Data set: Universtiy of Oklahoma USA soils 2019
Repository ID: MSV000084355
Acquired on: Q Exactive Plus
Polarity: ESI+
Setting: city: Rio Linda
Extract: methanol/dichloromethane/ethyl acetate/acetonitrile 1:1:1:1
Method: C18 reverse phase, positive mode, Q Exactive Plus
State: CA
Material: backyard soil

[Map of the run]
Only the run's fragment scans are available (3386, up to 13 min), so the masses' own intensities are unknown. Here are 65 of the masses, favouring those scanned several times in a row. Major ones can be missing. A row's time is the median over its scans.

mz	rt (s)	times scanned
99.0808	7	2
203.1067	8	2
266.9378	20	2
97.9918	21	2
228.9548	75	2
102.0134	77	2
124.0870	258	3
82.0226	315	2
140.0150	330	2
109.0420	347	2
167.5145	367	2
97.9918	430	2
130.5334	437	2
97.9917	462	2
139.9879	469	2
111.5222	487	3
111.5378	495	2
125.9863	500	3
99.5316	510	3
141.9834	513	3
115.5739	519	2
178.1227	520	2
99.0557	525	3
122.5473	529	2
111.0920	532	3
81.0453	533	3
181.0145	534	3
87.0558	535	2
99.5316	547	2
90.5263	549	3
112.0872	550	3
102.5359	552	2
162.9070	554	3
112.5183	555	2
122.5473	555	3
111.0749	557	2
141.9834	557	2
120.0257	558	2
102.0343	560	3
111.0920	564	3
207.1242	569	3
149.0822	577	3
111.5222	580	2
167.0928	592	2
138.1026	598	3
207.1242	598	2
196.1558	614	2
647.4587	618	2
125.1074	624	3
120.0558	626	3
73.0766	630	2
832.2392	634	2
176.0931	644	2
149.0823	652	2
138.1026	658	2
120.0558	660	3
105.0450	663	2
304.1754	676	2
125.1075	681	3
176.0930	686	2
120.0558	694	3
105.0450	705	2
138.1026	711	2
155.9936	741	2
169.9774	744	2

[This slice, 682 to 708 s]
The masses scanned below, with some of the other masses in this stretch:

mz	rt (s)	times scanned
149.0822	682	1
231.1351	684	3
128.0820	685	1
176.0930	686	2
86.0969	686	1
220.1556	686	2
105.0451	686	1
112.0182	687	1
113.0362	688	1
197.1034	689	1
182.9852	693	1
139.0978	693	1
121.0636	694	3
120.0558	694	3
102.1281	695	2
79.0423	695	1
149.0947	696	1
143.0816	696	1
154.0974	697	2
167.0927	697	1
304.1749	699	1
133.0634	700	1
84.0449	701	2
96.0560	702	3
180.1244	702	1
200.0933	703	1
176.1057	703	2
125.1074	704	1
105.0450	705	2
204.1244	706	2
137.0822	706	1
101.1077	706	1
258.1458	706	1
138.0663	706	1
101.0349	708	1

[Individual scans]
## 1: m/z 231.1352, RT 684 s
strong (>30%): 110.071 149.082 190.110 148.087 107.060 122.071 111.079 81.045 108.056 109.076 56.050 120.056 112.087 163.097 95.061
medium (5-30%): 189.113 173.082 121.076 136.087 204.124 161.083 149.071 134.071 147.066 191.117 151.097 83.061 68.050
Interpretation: Losses from the precursor: HCN to 204.124. Small ions: 161.083 C8H9N4+, 148.087 C8H10N3+, 136.087 C7H10N3+, 134.071 C7H8N3+, 122.071 C6H8N3+, 120.056 C6H6N3+, 110.071 C5H8N3+, 109.076 C6H9N2+, 108.056 C5H6N3+, 95.061 C5H7N2+, 83.061 C4H7N2+, 81.045 C4H5N2+, 68.050 C4H6N+, 56.050 C3H6N+. Commonly read as 110.071 (histidine immonium), though other structures fit. Formula: undetermined. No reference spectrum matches.

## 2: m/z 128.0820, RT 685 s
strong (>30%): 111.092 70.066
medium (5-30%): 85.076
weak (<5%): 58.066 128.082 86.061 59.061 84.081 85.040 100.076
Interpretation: Ion formula probably C5H10N3O+. Much of the strong signal is not assigned to this ion.

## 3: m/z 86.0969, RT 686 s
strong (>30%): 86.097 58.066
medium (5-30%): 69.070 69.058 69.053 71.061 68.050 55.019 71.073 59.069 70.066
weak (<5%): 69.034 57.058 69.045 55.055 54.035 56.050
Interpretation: C5H12N+; most likely C5H11N as [M+H]+. No structure assigned. Confidence 0.77.
Fragment ions:
86.097: C5H12N+ precursor
70.066: C4H8N+ (CH4 lost)
69.070: C5H9+ (NH3 lost)
58.066: C3H8N+ (C2H4 lost)
55.055: C4H7+ (CH5N lost)

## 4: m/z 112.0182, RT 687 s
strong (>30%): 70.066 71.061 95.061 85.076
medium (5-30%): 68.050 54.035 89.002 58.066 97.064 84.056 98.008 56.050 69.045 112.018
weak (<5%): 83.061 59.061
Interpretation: Formula: undetermined. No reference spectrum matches.

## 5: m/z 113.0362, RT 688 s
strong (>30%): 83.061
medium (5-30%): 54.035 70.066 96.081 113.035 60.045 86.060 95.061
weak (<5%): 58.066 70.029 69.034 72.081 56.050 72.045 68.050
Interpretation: C4H5N2O2+; most likely C4H4N2O2 as [M+H]+. No structure assigned. Much of the strong signal is not assigned to this ion.

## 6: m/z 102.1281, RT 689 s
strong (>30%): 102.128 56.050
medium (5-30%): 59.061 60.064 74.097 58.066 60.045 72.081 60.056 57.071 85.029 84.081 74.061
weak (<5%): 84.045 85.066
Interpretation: The ion is C6H16N+.

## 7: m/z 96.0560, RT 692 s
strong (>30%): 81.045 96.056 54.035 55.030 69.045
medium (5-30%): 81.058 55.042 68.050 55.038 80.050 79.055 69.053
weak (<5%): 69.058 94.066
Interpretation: Ion formula probably C4H6N3+. Confidence 0.70.
Chance of each structure for C4H5N3 [M+H]+:
2-aminopyrimidine, Nc1ncccn1 0.14
none of these 0.86
Fragment ions:
96.056: C4H6N3+ precursor
69.045: C3H5N2+ (HCN lost)
55.030: C2H3N2+ (C2H3N lost)
54.035: C3H4N+ (CH2N2 lost)

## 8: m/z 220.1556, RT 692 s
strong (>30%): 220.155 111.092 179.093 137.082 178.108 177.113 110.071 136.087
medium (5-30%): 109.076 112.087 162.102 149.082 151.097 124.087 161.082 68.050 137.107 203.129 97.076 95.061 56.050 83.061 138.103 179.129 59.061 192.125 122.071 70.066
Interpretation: Ion formula probably C11H18N5+. Confidence 0.52.
Fragment ions:
220.155: C11H18N5+ precursor
203.129: C11H15N4+ (NH3 lost)
192.125: C9H14N5+ (C2H4 lost)
179.129: C9H15N4+ (C2H3N lost)
178.108: C8H12N5+ (C3H6 lost)
162.102: C9H12N3+ (C2H6N2 lost)
161.082: C8H9N4+ (C3H9N lost)
151.097: C7H11N4+ (C4H7N lost)
149.082: C7H9N4+ (C4H9N lost)
138.103: C7H12N3+ (C4H6N2 lost)
137.107: C8H13N2+ (C3H5N3 lost)
137.082: C6H9N4+ (C5H9N lost)
136.087: C7H10N3+ (C4H8N2 lost)
124.087: C6H10N3+ (C5H8N2 lost)
122.071: C6H8N3+ (C5H10N2 lost)
112.087: C5H10N3+
111.092: C6H11N2+
110.071: C5H8N3+
109.076: C6H9N2+
97.076: C5H9N2+
95.061: C5H7N2+
83.061: C4H7N2+
70.066: C4H8N+
68.050: C4H6N+
59.061: C2H7N2+
56.050: C3H6N+

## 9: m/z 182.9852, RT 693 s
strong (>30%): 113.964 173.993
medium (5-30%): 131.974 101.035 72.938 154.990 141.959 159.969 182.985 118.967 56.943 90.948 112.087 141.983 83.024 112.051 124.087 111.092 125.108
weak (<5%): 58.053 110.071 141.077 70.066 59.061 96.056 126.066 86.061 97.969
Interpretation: Probably not a sample metabolite as such: iron adduct ion, FeC5H7N2O2+. Confidence 0.86.

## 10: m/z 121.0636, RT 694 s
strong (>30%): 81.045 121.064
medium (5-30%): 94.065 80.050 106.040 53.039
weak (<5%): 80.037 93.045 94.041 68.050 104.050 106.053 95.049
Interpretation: Small ions: 106.040 C5H4N3+, 81.045 C4H5N2+, 80.050 C5H6N+, 53.039 C4H5+. Formula: undetermined. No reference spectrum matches.

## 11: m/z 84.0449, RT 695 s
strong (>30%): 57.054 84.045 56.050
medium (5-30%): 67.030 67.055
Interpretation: Losses from the precursor: CO to 56.050. Small ions: 56.050 C3H6N+. Formula: undetermined. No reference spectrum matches.

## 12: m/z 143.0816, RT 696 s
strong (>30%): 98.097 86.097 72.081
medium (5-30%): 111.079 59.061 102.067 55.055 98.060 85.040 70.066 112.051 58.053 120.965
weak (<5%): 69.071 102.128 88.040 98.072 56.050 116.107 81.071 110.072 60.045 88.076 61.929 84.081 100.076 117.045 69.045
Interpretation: The ion is C6H11N2O2+. Much of the strong signal is not assigned to this ion.

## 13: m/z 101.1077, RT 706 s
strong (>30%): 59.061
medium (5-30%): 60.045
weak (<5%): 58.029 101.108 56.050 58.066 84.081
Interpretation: C5H13N2+; most likely C5H12N2 as [M+H]+. No structure assigned. Confidence 0.94.
Fragment ions:
101.108: C5H13N2+ precursor
59.061: C2H7N2+ (C3H6 lost)
56.050: C3H6N+ (C2H7N lost)

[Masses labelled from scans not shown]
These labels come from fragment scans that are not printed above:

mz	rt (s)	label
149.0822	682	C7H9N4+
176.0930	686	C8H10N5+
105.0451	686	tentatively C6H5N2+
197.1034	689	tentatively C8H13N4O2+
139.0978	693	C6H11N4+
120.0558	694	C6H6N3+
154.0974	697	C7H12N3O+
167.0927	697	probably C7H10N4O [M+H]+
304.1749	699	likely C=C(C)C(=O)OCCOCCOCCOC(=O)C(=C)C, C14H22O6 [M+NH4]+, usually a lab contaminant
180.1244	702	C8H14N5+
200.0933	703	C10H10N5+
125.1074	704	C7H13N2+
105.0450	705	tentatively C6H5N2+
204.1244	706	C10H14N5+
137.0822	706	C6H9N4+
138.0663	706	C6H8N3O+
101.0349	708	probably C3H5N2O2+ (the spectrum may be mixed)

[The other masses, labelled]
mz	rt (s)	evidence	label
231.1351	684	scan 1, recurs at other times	unknown (perhaps background, or a peak's tail)
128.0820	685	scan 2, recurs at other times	tentatively C5H10N3O+ (the spectrum may be mixed) (perhaps background, or a peak's tail)
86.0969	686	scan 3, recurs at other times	probably C5H11N [M+H]+ (perhaps background, or a peak's tail)
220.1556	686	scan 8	tentatively C11H18N5+
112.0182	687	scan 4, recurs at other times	unknown (perhaps background, or a peak's tail)
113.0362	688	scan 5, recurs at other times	probably C4H4N2O2 [M+H]+ (the spectrum may be mixed) (perhaps background, or a peak's tail)
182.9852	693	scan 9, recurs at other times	probably an iron adduct ion (perhaps background, or a peak's tail)
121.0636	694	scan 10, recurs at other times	unknown (perhaps background, or a peak's tail)
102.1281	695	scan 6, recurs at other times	probably C6H16N+ (perhaps background, or a peak's tail)
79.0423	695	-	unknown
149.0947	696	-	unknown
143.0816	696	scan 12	probably C6H11N2O2+ (the spectrum may be mixed)
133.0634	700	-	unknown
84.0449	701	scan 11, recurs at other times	unknown (perhaps background, or a peak's tail)
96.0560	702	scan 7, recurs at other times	tentatively C4H6N3+ (perhaps background, or a peak's tail)
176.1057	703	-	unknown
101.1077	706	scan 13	probably C5H12N2 [M+H]+
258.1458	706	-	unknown